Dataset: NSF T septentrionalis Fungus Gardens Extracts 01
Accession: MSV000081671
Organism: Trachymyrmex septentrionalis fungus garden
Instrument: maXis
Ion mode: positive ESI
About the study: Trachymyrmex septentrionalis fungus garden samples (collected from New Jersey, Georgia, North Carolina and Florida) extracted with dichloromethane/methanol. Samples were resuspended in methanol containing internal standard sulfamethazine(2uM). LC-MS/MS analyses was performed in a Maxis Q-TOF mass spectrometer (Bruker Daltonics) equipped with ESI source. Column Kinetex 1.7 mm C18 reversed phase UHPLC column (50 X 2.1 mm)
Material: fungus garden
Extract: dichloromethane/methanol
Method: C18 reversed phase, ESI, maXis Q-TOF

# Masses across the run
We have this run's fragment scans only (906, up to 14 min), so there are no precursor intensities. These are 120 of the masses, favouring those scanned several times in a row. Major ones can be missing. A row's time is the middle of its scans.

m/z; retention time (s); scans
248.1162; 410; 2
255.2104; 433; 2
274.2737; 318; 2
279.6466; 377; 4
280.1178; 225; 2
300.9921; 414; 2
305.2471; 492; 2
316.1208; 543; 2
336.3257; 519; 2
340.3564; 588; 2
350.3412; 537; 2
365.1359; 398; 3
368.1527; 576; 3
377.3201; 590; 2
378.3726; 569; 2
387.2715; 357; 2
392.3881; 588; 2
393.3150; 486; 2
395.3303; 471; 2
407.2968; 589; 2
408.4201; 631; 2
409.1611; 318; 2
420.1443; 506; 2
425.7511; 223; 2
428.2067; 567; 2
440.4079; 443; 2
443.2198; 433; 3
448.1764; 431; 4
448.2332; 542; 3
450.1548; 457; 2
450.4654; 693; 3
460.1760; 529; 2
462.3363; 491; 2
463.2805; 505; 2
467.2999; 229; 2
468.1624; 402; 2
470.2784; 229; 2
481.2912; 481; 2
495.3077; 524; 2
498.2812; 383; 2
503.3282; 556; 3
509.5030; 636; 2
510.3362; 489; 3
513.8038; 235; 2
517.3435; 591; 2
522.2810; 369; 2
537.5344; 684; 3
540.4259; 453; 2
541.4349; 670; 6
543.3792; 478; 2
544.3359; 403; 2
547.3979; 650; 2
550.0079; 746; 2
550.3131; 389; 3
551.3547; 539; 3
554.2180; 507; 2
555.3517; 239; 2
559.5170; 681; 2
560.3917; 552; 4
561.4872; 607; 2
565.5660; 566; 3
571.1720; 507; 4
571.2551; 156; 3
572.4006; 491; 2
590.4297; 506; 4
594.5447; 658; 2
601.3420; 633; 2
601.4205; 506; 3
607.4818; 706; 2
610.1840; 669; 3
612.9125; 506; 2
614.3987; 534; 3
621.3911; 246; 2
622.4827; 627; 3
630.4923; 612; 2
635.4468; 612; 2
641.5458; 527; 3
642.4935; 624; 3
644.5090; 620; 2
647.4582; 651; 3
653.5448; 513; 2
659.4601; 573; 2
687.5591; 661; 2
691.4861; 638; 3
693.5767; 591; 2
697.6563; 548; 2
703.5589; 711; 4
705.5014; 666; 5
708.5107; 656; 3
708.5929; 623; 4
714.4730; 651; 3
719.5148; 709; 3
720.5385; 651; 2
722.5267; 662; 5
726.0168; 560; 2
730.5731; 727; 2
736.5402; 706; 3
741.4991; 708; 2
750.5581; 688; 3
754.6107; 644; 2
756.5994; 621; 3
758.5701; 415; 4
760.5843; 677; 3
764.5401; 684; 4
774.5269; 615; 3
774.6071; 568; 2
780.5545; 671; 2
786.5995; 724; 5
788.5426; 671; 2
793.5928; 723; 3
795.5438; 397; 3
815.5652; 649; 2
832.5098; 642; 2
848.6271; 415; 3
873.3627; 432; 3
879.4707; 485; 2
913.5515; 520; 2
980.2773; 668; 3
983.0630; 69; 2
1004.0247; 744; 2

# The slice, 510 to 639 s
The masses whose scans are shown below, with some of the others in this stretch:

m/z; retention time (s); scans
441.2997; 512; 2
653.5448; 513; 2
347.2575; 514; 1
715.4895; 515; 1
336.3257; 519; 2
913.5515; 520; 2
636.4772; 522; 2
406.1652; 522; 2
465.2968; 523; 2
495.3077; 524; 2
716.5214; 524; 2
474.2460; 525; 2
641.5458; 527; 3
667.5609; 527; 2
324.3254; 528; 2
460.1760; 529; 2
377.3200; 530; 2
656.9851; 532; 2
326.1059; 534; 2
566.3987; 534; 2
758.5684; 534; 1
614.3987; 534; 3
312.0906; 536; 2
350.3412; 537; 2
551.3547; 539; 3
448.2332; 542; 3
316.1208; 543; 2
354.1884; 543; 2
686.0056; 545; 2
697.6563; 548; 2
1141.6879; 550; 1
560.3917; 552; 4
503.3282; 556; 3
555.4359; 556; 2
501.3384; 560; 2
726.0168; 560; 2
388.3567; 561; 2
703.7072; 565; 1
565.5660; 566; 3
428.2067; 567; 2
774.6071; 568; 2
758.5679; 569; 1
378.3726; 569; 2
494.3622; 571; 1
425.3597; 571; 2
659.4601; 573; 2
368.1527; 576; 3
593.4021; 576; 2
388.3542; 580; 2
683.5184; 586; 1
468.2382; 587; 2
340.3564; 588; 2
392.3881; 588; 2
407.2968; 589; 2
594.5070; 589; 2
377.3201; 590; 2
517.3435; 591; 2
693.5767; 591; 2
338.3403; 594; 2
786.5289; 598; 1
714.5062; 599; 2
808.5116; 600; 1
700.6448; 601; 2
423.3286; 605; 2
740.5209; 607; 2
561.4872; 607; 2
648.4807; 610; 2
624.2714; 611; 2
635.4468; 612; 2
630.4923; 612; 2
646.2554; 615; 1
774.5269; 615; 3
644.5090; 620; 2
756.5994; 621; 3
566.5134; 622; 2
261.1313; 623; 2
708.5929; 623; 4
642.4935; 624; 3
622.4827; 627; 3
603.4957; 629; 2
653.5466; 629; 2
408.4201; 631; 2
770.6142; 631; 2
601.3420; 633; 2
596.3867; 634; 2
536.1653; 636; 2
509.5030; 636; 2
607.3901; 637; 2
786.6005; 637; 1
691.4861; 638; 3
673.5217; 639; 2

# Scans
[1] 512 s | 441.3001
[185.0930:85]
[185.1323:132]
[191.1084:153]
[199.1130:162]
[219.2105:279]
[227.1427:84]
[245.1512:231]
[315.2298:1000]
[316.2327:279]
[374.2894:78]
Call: Likely formula C28H40O4 ([M+H]+, ion C28H41O4+).

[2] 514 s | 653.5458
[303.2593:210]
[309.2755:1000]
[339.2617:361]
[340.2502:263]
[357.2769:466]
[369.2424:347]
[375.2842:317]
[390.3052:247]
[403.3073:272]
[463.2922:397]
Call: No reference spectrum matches. Formula: undetermined.

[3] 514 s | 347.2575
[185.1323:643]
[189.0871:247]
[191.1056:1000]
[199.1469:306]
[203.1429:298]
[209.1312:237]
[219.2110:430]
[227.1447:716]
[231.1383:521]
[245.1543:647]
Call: Composition C22H35O3+; not identified further. Estimated probability 0.93.
Fragment ions:
- 185.1323 C14H17+ (loss of C8H18O3)
- 191.1056 C12H15O2+ (loss of C10H20O)
- 203.1429 C14H19O+ (loss of C8H16O2)
- 219.2110 C16H27+ (loss of C6H8O3)
- 231.1383 C15H19O2+ (loss of C7H16O)
- 245.1543 C16H21O2+ (loss of C6H14O)

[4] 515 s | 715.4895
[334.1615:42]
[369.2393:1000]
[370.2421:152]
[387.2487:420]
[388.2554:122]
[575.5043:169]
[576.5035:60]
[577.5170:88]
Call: Tentative composition C44H68NaO6+. Estimated probability 0.68.
Fragment ions:
- 369.2393 C22H34NaO3+
- 387.2487 C22H36NaO4+

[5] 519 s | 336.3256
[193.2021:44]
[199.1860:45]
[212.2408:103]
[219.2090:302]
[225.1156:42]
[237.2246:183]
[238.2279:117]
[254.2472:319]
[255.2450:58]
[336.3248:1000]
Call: Composition C22H42NO+; not identified further. A better scan would help confirm this.

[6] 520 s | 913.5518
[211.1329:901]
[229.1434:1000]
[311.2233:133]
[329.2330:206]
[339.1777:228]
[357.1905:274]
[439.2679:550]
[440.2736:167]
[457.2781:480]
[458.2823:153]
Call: Tentative composition C48H81O16+. Estimated probability 0.75.
Fragment ions:
- 211.1329 C12H19O3+
- 229.1434 C12H21O4+
- 329.2330 C18H33O5+
- 357.1905 C18H29O7+
- 439.2679 C24H39O7+
- 457.2781 C24H41O8+

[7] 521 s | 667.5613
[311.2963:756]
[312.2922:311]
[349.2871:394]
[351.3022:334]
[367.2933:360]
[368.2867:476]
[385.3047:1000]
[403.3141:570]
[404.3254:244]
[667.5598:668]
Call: Tentative composition C39H75N2O6+. A better scan would help confirm this.

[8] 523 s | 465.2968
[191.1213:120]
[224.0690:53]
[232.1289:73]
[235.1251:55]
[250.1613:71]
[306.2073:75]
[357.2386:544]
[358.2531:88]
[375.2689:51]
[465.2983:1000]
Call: Tentative composition C28H42NaO4+. This ion alone may not settle the call. Estimated probability 0.85.
Fragment ions:
- 357.2386 C21H34NaO3+ (loss of C7H8O)
- 375.2689 C27H35O+
- 465.2983 C28H42NaO4+ precursor

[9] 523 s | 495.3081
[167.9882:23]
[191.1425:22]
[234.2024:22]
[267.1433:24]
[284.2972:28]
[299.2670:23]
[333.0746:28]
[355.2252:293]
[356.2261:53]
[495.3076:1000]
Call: Likely formula C29H44O5 ([M+Na]+, ion C29H44NaO5+). A better scan would help confirm this. Estimated probability 0.75.
Fragment ions:
- 191.1425 C13H19O+
- 495.3076 C29H44NaO5+ precursor

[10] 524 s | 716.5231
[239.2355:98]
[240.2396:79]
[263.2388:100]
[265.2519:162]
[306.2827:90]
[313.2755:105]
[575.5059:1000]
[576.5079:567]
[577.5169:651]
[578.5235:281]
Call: Composition C39H75NO8P+; not identified further. Estimated probability 0.99. Likely class: Glycerophospholipids.
Fragment ions:
- 265.2519 C18H33O+
- 313.2755 C22H35N+•
- 576.5079 C37H68O4+•
- 577.5169 C37H69O4+ (loss of C2H6NO4P)

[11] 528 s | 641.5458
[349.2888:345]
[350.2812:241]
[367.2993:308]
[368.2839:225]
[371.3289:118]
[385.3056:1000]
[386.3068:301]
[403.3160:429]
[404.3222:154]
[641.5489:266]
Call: Likely formula C37H72N2O6 ([M+H]+, ion C37H73N2O6+). Estimated probability 0.86.
Fragment ions:
- 349.2888 C26H37+
- 350.2812 C22H38O3+•
- 385.3056 C21H41N2O4+
- 403.3160 C21H43N2O5+
- 641.5489 C37H73N2O6+ precursor

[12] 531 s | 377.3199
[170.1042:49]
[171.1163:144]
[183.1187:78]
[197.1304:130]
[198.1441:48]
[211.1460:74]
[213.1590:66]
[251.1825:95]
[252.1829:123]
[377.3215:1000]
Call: Tentative composition C28H41+.

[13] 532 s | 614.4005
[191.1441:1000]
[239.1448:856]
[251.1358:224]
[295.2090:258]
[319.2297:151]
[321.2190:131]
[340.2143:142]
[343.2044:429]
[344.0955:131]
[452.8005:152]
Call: Tentative composition C43H52NO2+. A better scan would help confirm this.

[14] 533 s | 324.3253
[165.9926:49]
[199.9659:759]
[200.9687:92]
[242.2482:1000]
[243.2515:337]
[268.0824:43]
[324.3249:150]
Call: Likely formula C21H41NO ([M+H]+, ion C21H42NO+).

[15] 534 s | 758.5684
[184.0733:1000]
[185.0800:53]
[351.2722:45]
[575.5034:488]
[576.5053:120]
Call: Fragments are those of a phosphatidylcholine. Mass fits PC 34:2, C42H80NO8P, as [M+H]+. Only the total of carbons and double bonds is known.
Fragment ions:
- 184.0733 C5H15NO4P+
- 185.0800 C9H13O4+
- 575.5034 C37H67O4+ (loss of C5H14NO4P)

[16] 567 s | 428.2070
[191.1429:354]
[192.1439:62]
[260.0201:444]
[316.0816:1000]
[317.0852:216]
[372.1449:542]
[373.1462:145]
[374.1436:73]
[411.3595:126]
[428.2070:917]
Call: Likely formula C25H33NOS2 ([M+H]+, ion C25H34NOS2+). Estimated probability 0.96.
Fragment ions:
- 191.1429 C13H19O+
- 260.0201 C13H10NOS2+ (loss of C12H24)
- 316.0816 C17H18NOS2+ (loss of C8H16)
- 372.1449 C21H26NOS2+ (loss of C4H8)
- 428.2070 C25H34NOS2+ precursor

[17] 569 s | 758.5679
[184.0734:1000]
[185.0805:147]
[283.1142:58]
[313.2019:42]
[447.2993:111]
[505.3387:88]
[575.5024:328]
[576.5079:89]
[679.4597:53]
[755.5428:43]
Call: Lipid: PC 34:2 (C42H80NO8P, [M+H]+). Sum composition; the individual chains are not resolved.
Fragment ions:
- 184.0734 C5H15NO4P+
- 185.0805 C9H13O4+
- 313.2019 C17H29O5+
- 575.5024 C37H67O4+ (loss of C5H14NO4P)

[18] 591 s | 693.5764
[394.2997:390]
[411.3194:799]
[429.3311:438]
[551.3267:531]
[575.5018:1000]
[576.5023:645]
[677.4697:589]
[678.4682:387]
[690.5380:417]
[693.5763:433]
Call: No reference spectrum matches. Candidate ion formulas, none certain: C41H77N2O6+ 0.10.

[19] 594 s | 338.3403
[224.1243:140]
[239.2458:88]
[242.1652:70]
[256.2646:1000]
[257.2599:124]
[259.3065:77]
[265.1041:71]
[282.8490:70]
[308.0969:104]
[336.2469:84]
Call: Composition C22H44NO+; not identified further. A better scan would help confirm this.

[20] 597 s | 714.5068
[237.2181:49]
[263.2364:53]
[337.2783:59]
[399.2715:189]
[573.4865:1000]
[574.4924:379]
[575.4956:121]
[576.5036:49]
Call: [M+H]+ of PE 34:3, C39H72NO8P (rule-based lipid annotation). Sum composition; the individual chains are not resolved.
Fragment ions:
- 263.2364 C18H31O+
- 573.4865 C37H65O4+ (loss of C2H8NO4P)

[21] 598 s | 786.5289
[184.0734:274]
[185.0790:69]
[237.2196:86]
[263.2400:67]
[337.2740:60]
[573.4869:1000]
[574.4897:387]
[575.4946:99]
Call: Probably PS 36:3, C42H76NO10P, as [M+H]+. Estimated probability 0.87.
Fragment ions:
- 184.0734 C5H15NO4P+
- 337.2740 C21H37O3+
- 573.4869 C37H65O4+

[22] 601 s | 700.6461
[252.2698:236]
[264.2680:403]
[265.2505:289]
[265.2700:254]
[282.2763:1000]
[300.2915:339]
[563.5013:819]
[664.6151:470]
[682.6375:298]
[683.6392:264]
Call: Composition C42H86NO6+; not identified further.

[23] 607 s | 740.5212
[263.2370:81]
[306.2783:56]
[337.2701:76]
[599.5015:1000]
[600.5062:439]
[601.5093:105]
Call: Lipid: PE 36:4 (C41H74NO8P, [M+H]+).
Fragment ions:
- 263.2370 C18H31O+
- 306.2783 C20H36NO+
- 599.5015 C39H67O4+ (loss of C2H8NO4P)

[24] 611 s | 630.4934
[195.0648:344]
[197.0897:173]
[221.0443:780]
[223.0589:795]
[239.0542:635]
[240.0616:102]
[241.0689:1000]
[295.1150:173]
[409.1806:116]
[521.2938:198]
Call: Tentative composition C35H68NO8+. Estimated probability 0.84.
Fragment ions:
- 195.0648 C10H11O4+
- 221.0443 C11H9O5+
- 223.0589 C11H11O5+
- 239.0542 C11H11O6+
- 240.0616 C11H12O6+•

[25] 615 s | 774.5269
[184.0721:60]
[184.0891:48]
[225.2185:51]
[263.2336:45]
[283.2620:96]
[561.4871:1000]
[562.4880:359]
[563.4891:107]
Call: Tentative composition C41H77NO10P+. Estimated probability 0.76.
Fragment ions:
- 283.2620 C18H35O2+
- 561.4871 C36H65O4+

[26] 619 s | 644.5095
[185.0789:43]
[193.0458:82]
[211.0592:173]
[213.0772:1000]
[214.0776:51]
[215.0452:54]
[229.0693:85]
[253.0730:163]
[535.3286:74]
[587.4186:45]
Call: A weak lead: HexCer 30:1;O2, C36H69NO8, [M+H]+. A better scan would help confirm this. Estimated probability 0.66.
Fragment ions:
- 211.0592 C10H11O5+
- 213.0772 C13H11NO2+•

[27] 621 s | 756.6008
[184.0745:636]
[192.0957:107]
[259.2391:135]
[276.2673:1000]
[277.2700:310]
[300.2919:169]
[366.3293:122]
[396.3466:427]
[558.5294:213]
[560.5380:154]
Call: A weak lead: SM 37:4;O2, C42H79N2O6P, [M+NH4]+. Estimated probability 0.58.
Fragment ions:
- 276.2673 C19H34N+
- 396.3466 C24H46NO3+

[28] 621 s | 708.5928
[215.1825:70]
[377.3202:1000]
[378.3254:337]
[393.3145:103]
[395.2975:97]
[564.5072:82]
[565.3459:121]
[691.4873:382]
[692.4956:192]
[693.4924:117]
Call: Tentative composition C46H78NO4+. A better scan would help confirm this.

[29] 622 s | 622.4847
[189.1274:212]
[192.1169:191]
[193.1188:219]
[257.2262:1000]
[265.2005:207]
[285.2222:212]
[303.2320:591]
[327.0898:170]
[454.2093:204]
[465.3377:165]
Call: Tentative composition C40H64NO4+. A better scan would help confirm this.

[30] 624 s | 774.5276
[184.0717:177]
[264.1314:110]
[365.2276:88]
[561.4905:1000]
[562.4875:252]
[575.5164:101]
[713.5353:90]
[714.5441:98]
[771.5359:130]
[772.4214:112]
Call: Probably PS 35:2, C41H76NO10P, as [M+H]+. Estimated probability 0.75.
Fragment ions:
- 365.2276 C28H29+
- 561.4905 C39H63NO+•
- 575.5164 C34H72O4P+ (loss of C7H5NO6)

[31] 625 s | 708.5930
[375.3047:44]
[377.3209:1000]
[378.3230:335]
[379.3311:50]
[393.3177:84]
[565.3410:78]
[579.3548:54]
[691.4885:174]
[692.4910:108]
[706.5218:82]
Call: Tentative composition C46H78NO4+. A better scan would help confirm this. Estimated probability 0.77.
Fragment ions:
- 375.3047 C28H39+
- 377.3209 C28H41+

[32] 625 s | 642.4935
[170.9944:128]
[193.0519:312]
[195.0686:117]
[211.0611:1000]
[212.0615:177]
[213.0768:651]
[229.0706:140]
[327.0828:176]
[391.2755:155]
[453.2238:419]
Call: Tentative composition C36H68NO8+. This ion alone may not settle the call.

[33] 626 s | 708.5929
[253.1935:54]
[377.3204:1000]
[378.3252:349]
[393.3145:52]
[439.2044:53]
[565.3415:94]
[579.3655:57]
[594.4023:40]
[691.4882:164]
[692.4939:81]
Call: Tentative composition C46H78NO4+. A better scan would help confirm this. Estimated probability 0.77.
Fragment ions:
- 377.3204 C28H41+
- 393.3145 C28H41O+

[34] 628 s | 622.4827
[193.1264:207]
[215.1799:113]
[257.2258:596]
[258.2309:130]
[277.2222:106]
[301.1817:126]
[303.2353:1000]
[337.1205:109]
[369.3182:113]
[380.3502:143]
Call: Tentative composition C40H64NO4+. A better scan would help confirm this.

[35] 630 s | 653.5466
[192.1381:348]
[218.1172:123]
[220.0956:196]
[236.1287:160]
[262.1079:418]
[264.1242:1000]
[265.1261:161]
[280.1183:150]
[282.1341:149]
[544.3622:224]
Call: Tentative composition C38H73N2O6+. This ion alone may not settle the call. Estimated probability 0.60.
Fragment ions:
- 192.1381 C12H18NO+
- 218.1172 C13H16NO2+
- 220.0956 C12H14NO3+
- 236.1287 C13H18NO3+
- 262.1079 C14H16NO4+
- 280.1183 C14H18NO5+
- 282.1341 C14H20NO5+

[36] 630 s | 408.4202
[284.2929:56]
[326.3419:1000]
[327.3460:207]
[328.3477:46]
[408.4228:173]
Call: Tentative composition C27H54NO+. A better scan would help confirm this. Estimated probability 0.79.
Fragment ions:
- 326.3419 C21H44NO+ (loss of C6H10)
- 408.4228 C27H54NO+ precursor

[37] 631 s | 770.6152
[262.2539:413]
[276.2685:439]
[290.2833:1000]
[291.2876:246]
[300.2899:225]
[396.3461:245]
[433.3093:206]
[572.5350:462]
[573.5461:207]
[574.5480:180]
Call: Tentative composition C44H84NO9+. Estimated probability 0.75.
Fragment ions:
- 262.2539 C18H32N+
- 276.2685 C19H34N+
- 290.2833 C20H36N+
- 300.2899 C18H38NO2+
- 396.3461 C24H46NO3+
- 573.5461 C35H73O5+ (loss of C9H11NO4)
- 574.5480 C42H70+•

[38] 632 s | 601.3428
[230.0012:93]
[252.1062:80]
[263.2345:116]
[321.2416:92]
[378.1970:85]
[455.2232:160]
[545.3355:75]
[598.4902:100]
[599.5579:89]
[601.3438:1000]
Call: Tentative composition C36H51NaO4P+. This ion alone may not settle the call.

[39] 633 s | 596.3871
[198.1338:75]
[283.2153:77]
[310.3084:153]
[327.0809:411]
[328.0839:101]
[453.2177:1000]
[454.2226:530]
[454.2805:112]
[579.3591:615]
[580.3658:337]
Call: Likely formula C36H51O4P ([M+NH4]+, ion C36H55NO4P+). Estimated probability 0.86.
Fragment ions:
- 453.2177 C27H34O4P+ (loss of C9H21N)
- 579.3591 C36H52O4P+ (loss of NH3)
- 580.3658 C36H53O4P+•
Candidates for C36H51O4P [M+NH4]+, with the chance of each:
- 0.06 bis(4-nonylphenyl) phenyl phosphate, CCCCCCCCCc1ccc(OP(=O)(Oc2ccccc2)Oc2ccc(CCCCCCCCC)cc2)cc1
- 0.06 bis(2-nonylphenyl) phenyl phosphate, CCCCCCCCCc1ccccc1OP(=O)(Oc1ccccc1)Oc1ccccc1CCCCCCCCC
- 0.88 not listed

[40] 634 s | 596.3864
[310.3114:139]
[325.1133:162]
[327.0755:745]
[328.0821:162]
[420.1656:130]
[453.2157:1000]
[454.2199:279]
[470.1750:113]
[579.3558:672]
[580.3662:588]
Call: Tentative composition C36H55NO4P+. This ion alone may not settle the call.

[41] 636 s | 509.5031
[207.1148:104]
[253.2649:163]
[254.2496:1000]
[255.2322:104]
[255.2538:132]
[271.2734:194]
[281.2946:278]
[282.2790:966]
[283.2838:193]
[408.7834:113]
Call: Tentative composition C32H65N2O2+. A better scan would help confirm this.

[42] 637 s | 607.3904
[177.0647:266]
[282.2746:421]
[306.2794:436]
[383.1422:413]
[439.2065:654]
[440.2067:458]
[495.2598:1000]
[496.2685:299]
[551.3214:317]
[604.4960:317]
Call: Tentative composition C38H56O4P+. A better scan would help confirm this. Much of the strong signal is not assigned to this ion.

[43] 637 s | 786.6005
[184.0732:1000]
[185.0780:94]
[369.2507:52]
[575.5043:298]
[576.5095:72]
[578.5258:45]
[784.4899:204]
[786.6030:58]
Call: Lipid: PC 36:2 (C44H84NO8P, [M+H]+). Sum composition; the individual chains are not resolved.
Fragment ions:
- 184.0732 C5H15NO4P+
- 575.5043 C37H67O4+
- 578.5258 C33H73NO4P+
- 786.6030 C44H85NO8P+ precursor

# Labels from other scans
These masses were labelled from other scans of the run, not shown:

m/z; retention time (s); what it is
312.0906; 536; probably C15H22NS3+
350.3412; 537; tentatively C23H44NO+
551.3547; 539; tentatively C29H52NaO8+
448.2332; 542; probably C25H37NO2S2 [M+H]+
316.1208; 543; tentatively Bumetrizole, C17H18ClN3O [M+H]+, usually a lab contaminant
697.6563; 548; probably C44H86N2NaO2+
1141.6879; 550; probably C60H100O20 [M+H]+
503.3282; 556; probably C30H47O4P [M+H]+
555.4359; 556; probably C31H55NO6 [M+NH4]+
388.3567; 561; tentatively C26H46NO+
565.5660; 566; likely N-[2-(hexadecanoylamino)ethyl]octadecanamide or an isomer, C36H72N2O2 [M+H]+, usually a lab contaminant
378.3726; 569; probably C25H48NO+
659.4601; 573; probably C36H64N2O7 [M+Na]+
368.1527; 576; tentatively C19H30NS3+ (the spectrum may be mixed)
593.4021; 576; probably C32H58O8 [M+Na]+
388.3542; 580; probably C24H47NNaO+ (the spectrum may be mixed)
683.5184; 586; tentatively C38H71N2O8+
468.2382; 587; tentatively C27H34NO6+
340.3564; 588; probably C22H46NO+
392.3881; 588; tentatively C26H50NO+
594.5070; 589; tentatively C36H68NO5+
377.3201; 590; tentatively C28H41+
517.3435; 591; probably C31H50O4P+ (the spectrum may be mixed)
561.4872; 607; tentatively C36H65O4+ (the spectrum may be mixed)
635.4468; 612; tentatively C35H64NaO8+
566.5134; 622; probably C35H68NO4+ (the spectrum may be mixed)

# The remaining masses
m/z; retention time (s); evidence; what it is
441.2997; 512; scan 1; probably C28H40O4 [M+H]+
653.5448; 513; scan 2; unknown
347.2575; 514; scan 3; C22H35O3+
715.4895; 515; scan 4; tentatively C44H68NaO6+
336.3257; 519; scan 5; probably C22H42NO+
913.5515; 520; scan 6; tentatively C48H81O16+
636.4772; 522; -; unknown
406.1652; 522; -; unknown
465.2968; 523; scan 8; tentatively C28H42NaO4+
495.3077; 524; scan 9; probably C29H44O5 [M+Na]+
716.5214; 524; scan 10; C39H75NO8P+
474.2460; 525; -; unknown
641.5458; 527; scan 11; probably C37H72N2O6 [M+H]+
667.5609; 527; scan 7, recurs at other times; tentatively C39H75N2O6+ (perhaps background, or a peak's tail)
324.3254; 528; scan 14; probably C21H41NO [M+H]+
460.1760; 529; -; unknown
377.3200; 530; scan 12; tentatively C28H41+
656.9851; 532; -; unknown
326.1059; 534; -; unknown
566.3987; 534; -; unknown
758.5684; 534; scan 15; PC 34:2, C42H80NO8P [M+H]+
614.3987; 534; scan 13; tentatively C43H52NO2+
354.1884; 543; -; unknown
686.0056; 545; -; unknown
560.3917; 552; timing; probably [M+Na]+ of the molecule that gives 555.4359 (C31H55NO6)
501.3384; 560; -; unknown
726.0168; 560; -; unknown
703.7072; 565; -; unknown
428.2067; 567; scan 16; probably C25H33NOS2 [M+H]+
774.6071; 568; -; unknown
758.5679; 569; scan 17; PC 34:2, C42H80NO8P [M+H]+
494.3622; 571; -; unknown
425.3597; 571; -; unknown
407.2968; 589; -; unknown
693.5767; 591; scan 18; unknown
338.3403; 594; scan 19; probably C22H44NO+
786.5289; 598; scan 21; likely PS 36:3, C42H76NO10P [M+H]+
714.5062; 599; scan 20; PE 34:3, C39H72NO8P [M+H]+
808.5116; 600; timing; probably [M+Na]+ of the molecule that gives 786.5289 (likely PS 36:3)
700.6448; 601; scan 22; probably C42H86NO6+
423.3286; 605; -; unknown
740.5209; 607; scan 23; PE 36:4, C41H74NO8P [M+H]+
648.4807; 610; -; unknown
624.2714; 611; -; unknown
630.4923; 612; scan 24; tentatively C35H68NO8+
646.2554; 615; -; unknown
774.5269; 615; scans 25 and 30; likely PS 35:2, C41H76NO10P [M+H]+
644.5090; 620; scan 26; tentatively HexCer 30:1;O2, C36H69NO8 [M+H]+
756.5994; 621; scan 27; tentatively SM 37:4;O2, C42H79N2O6P [M+NH4]+
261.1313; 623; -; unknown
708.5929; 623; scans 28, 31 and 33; tentatively C46H78NO4+
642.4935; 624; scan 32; tentatively C36H68NO8+
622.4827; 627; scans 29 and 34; tentatively C40H64NO4+
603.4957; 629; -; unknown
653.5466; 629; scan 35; tentatively C38H73N2O6+
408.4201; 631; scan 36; tentatively C27H54NO+
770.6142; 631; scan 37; tentatively C44H84NO9+
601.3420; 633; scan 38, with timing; probably [M+Na]+ of the molecule that gives 596.3867 (C36H51O4P)
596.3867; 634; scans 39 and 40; probably C36H51O4P [M+NH4]+
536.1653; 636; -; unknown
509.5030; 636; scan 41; tentatively C32H65N2O2+
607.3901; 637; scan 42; tentatively C38H56O4P+ (the spectrum may be mixed)
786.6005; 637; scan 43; PC 36:2, C44H84NO8P [M+H]+
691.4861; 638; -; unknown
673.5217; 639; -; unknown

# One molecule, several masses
- At 556 s, 2 masses probably come from one molecule, C31H55NO6: 555.4359 [M+NH4]+ and 560.3917 [M+Na]+.
- At 598 s, 2 masses probably come from one molecule, likely PS 36:3 (C42H76NO10P): 786.5289 [M+H]+ and 808.5116 [M+Na]+.
- At 634 s, 2 masses probably come from one molecule, C36H51O4P: 596.3867 [M+NH4]+ and 601.3420 [M+Na]+.